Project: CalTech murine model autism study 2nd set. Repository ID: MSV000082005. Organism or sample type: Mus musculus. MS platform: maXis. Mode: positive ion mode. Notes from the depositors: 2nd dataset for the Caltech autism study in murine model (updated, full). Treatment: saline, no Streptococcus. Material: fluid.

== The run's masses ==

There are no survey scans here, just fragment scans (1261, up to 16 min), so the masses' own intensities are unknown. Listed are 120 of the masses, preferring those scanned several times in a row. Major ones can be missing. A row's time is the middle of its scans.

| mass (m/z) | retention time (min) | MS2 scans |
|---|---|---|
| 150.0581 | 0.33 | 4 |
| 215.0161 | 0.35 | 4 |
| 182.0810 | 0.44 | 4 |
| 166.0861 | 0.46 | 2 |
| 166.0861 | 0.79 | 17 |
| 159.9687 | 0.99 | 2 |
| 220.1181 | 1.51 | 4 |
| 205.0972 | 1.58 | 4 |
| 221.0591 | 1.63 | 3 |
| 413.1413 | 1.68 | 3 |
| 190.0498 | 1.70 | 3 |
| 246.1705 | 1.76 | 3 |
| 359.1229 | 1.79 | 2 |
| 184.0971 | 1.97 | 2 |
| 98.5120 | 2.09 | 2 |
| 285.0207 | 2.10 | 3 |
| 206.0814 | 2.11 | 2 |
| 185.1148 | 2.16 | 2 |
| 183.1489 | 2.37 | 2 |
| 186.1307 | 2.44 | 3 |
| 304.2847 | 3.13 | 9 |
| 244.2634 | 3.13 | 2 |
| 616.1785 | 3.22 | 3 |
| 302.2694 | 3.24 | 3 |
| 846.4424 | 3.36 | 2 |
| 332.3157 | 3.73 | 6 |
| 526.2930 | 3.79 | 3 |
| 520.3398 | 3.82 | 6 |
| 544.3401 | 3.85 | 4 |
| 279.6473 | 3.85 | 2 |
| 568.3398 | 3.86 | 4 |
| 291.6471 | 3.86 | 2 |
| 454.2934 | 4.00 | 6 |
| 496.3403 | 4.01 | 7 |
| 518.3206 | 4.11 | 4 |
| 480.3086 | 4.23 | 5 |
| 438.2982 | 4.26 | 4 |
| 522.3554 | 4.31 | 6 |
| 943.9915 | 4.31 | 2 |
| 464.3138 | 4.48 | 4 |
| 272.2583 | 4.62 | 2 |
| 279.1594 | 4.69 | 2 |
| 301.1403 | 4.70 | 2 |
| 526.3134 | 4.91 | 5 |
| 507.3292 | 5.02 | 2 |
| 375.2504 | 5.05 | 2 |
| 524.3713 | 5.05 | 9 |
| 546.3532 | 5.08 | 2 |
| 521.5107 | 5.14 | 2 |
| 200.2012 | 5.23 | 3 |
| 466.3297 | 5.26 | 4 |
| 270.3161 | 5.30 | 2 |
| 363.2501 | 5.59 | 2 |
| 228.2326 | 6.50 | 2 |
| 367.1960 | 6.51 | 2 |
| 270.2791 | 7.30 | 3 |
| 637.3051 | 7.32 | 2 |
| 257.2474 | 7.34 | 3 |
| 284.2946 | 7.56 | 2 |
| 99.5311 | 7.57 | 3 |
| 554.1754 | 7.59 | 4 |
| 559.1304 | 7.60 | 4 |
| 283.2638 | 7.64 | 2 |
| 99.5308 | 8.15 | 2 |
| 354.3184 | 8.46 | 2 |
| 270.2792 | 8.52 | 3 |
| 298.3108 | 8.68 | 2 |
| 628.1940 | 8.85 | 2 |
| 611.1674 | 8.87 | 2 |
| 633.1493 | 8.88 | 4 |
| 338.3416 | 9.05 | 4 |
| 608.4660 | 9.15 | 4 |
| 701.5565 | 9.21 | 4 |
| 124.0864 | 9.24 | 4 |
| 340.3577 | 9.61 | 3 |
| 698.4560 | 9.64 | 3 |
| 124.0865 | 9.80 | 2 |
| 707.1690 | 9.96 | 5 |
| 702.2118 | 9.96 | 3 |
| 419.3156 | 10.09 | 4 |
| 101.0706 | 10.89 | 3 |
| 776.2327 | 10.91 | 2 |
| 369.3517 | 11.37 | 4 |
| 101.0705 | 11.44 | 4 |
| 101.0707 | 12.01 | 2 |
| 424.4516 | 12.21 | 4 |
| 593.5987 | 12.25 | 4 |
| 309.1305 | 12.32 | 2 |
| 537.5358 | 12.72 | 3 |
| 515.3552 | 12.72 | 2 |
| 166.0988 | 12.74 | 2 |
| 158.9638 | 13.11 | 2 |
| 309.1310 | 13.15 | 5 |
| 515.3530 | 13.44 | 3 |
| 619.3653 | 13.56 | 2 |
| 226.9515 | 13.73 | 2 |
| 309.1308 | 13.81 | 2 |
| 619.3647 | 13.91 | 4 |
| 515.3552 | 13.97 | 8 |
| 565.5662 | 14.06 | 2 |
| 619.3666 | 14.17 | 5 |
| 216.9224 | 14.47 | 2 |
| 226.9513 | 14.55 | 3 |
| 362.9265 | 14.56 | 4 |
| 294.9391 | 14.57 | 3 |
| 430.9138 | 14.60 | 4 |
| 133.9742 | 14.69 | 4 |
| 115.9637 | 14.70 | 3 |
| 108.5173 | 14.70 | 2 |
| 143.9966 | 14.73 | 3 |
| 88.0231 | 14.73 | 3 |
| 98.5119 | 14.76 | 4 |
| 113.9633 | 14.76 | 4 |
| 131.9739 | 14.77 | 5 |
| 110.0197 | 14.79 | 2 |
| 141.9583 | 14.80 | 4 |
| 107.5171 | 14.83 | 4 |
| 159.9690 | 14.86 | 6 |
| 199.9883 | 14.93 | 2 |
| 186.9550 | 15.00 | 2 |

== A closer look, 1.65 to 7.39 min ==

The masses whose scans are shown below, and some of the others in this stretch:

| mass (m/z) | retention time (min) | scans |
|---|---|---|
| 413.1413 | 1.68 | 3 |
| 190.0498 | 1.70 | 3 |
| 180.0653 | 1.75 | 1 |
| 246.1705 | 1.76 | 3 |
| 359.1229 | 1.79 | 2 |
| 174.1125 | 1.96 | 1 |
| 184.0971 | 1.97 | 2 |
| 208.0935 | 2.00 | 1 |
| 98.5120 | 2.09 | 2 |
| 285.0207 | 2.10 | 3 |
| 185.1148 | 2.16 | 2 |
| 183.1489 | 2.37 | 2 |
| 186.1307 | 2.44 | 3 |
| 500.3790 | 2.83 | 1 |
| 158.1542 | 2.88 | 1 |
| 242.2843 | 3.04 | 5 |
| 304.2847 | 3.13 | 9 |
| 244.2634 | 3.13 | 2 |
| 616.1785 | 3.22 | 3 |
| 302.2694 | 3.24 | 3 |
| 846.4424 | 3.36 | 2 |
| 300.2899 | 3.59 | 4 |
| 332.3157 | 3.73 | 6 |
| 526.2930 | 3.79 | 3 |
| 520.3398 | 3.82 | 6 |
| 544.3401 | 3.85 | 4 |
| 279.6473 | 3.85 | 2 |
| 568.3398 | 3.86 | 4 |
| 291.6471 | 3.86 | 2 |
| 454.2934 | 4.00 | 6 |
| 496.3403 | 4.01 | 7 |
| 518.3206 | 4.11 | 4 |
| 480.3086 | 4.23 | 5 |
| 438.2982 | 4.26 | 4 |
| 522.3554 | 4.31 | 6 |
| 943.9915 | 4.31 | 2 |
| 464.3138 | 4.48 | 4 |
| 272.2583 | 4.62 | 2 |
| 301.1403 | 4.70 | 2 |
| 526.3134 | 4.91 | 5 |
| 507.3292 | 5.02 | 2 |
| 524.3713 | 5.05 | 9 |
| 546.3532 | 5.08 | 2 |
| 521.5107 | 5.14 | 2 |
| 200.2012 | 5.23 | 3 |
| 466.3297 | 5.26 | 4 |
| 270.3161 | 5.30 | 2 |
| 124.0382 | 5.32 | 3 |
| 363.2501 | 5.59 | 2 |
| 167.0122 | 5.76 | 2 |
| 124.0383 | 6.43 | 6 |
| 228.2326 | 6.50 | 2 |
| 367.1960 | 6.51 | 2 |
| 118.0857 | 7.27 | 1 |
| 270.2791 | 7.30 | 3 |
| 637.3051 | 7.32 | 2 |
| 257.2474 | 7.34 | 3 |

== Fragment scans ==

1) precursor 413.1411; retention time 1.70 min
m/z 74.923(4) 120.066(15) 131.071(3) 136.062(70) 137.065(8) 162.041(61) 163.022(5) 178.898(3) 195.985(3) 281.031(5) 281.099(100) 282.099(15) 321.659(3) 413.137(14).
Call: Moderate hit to N6-Threonylcarbamoyladenosine, c12ncnc(NC(=O)NC(C(=O)O)C(C)O)c1ncn2C1OC(CO)C(O)C1O; C15H20N6O8 as [M+H]+. The formula is firmer than the structure.
Assigned peaks: 136.062 C5H6N5+ | 120.066 C4H10NO3+

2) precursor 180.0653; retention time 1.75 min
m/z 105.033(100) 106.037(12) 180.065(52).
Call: Composition C9H10NO3+; not identified further. Likely class: Benzene and substituted derivatives. May be an in-source fragment.
Assigned peaks: 180.065 precursor | 105.033 C7H5O+

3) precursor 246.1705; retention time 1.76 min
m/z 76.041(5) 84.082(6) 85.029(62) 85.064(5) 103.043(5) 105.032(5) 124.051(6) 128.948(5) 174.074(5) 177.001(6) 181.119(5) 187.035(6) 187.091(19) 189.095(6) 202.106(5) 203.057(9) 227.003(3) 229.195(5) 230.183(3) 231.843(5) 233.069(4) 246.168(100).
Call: Composition C12H24NO4+; not identified further.
Assigned peaks: 246.168 precursor | 85.064 C5H9O+ | 85.029 C4H5O2+ | 84.082 C5H10N+ | 76.041 C2H6NO2+

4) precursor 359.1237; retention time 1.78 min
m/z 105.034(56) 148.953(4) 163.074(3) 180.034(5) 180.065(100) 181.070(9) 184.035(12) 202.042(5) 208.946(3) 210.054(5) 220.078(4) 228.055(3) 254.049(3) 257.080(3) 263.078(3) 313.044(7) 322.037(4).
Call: Composition C18H19N2O6+; not identified further.
Assigned peaks: 210.054 C13H8NO2+ | 180.065 C9H10NO3+ | 105.034 C7H5O+

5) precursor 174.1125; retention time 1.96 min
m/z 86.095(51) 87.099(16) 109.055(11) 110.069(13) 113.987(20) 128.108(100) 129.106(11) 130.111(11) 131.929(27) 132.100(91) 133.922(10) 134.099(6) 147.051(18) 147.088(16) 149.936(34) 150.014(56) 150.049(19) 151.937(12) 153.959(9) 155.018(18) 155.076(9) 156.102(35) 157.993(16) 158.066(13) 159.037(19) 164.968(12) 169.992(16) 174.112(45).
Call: Ion C8H16NO3+, likely [M+H]+ of C8H15NO3; structure open. Some main peaks are unassigned, so the spectrum may be mixed.

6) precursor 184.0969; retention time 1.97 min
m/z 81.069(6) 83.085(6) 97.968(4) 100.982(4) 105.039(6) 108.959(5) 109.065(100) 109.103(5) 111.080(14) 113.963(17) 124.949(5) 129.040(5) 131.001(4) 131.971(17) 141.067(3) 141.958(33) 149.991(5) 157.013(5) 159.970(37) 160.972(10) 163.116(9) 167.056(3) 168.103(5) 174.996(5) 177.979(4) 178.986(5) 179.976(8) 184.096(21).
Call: Composition C9H14NO3+; not identified further. Likely class: Carboxylic acids and derivatives.
Assigned peaks: 184.096 precursor | 111.080 C7H11O+ | 109.065 C7H9O+ | 83.085 C6H11+

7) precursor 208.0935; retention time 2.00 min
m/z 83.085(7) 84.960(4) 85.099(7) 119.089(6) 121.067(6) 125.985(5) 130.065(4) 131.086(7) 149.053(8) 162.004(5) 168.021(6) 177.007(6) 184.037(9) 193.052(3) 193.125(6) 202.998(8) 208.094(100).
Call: Tentative composition C9H15NNaO3+. Another ion of the same compound would help confirm this.

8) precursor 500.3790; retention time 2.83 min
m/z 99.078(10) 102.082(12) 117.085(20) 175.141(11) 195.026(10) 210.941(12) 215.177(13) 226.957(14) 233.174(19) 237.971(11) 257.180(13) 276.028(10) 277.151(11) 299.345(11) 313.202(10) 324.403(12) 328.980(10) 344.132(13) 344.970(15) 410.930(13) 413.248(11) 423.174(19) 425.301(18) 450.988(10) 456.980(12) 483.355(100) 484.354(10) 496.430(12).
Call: Precursor loses NH3 to 483.355.

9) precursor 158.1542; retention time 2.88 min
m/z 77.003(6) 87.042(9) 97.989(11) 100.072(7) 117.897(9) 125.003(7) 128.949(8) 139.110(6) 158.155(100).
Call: Tentative composition C9H20NO+.

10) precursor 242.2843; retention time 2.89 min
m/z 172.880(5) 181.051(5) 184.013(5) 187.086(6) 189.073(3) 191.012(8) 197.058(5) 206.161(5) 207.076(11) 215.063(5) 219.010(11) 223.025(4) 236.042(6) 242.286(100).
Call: Tentative composition C16H36N+.

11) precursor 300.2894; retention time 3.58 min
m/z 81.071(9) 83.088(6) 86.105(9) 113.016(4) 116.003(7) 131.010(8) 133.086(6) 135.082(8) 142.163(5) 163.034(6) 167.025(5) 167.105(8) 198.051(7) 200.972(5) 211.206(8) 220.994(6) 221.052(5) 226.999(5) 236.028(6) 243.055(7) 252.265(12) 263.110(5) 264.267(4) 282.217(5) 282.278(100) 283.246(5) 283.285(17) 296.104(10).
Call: Composition C18H38NO2+; not identified further.
Assigned peaks: 282.278 C18H36NO+ | 211.206 C14H27O+ | 81.071 C6H9+

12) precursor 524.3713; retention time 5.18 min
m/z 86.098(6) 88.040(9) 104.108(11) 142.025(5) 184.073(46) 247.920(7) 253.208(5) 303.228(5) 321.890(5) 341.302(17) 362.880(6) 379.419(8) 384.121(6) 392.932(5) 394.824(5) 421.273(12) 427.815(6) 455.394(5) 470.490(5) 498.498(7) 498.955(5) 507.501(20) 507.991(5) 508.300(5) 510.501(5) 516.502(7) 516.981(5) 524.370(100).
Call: LPC 18:0, C26H54NO7P, [M+H]+; lysophosphatidylcholine by its class-specific fragments. The spectrum gives chain length, not branching or attachment site.
Assigned peaks: 524.370 precursor | 421.273 C21H42O6P+ | 184.073 C5H15NO4P+ | 142.025 C2H9NO4P+ | 104.108 C5H14NO+ | 88.040 C3H6NO2+ | 86.098 C5H12N+

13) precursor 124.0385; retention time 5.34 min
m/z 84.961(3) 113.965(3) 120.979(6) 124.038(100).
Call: Tentative composition C6H6NO2+. A better scan would help confirm this.

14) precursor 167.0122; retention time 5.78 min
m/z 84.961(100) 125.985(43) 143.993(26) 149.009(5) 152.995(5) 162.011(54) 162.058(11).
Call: Reads as inorganic or metal-containing ion.

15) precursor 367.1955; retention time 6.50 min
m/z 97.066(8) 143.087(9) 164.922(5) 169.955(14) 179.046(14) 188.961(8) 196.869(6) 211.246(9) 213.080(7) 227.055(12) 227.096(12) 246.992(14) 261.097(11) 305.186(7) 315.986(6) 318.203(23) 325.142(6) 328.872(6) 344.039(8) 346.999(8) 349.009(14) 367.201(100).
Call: By mass alone: 143.087 C11H11+, 97.066 C6H9O+.

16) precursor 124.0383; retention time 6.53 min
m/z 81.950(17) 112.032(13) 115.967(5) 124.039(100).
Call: Tentative composition C6H6NO2+. A better scan would help confirm this.

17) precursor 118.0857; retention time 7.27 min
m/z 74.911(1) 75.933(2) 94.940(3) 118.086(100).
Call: Tentative composition C5H12NO2+.

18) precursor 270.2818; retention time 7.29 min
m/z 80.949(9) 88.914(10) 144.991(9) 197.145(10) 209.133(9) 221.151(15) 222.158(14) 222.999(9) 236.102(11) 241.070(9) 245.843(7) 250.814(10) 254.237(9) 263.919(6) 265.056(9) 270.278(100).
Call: Tentative composition C17H36NO+. A better scan would help confirm this.

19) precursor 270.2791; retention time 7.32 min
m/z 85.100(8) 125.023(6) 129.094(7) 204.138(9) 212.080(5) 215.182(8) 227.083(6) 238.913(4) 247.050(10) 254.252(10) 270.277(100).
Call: Tentative composition C17H36NO+. A better scan would help confirm this.

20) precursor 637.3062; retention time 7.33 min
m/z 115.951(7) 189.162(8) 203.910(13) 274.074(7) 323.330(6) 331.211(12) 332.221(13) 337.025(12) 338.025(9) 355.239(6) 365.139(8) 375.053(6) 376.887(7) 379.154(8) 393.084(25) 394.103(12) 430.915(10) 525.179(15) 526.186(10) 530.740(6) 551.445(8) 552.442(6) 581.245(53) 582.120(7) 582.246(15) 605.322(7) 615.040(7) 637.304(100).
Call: Precursor loses C4H8 to 581.245.

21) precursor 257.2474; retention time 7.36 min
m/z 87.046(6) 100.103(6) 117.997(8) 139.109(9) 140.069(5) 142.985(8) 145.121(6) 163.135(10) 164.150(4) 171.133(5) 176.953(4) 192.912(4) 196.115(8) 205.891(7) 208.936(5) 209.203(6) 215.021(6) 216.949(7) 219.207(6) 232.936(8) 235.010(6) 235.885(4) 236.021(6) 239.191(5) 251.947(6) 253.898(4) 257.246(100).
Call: Tentative composition C16H33O2+. A better scan would help confirm this.

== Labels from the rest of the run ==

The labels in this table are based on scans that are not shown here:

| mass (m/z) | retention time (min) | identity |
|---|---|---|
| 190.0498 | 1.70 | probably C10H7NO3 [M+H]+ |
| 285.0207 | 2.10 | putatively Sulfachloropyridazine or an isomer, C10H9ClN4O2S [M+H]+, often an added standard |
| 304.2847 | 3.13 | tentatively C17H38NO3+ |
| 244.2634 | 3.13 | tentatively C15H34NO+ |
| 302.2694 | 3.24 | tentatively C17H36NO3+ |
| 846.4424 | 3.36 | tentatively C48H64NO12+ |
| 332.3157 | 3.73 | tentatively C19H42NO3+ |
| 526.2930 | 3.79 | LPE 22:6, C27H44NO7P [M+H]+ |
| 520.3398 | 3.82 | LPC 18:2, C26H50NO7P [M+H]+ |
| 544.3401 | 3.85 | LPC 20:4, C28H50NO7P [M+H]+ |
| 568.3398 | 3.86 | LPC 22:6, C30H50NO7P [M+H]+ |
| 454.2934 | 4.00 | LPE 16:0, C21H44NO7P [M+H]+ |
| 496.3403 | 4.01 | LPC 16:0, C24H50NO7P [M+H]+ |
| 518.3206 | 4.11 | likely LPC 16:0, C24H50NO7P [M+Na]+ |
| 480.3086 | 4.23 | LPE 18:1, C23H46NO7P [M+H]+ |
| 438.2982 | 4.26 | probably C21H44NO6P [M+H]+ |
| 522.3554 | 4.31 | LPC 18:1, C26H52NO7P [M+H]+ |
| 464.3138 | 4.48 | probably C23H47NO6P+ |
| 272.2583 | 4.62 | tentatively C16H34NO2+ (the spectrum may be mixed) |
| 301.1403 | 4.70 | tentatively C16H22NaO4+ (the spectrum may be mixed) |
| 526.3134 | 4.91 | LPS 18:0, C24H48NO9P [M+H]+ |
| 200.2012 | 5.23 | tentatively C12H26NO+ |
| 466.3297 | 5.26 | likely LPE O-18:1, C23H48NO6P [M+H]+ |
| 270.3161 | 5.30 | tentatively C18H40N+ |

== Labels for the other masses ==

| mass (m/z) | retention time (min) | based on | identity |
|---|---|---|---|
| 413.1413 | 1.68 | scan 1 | tentatively N6-Threonylcarbamoyladenosine or an isomer, C15H20N6O8 [M+H]+ |
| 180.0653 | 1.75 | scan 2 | C9H10NO3+ |
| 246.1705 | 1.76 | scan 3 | C12H24NO4+ |
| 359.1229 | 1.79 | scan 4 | C18H19N2O6+ |
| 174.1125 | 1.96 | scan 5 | probably C8H15NO3 [M+H]+ (the spectrum may be mixed) |
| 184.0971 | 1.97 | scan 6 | C9H14NO3+ |
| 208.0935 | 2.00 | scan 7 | tentatively C9H15NNaO3+ |
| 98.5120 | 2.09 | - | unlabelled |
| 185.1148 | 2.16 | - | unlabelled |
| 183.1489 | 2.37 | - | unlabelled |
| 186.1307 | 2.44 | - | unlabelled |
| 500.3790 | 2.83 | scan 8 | unlabelled |
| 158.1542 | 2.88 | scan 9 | tentatively C9H20NO+ |
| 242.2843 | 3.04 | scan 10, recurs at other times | tentatively C16H36N+ (perhaps background, or a peak's tail) |
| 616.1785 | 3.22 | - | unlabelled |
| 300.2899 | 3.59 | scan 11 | C18H38NO2+ |
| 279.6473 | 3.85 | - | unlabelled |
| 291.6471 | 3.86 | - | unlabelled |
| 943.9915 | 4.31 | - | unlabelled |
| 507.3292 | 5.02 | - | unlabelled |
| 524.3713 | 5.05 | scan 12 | LPC 18:0, C26H54NO7P [M+H]+ |
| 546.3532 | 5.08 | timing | probably [M+Na]+ of the molecule that gives 524.3713 (LPC 18:0) |
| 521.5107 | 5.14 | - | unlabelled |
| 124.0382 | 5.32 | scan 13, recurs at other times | tentatively C6H6NO2+ (perhaps background, or a peak's tail) |
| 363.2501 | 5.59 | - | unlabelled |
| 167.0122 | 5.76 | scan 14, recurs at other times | probably an inorganic or metal-containing ion (perhaps background, or a peak's tail) |
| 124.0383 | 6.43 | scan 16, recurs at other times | tentatively C6H6NO2+ (perhaps background, or a peak's tail) |
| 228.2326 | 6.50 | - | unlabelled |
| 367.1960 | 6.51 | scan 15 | unlabelled |
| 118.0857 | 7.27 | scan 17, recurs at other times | tentatively C5H12NO2+ (perhaps background, or a peak's tail) |
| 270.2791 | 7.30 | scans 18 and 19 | tentatively C17H36NO+ |
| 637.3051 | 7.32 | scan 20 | unlabelled |
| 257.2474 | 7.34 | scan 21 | tentatively C16H33O2+ |

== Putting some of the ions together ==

- At 5.05 min, 2 masses probably come from one molecule, LPC 18:0 (C26H54NO7P): 524.3713 [M+H]+ and 546.3532 [M+Na]+.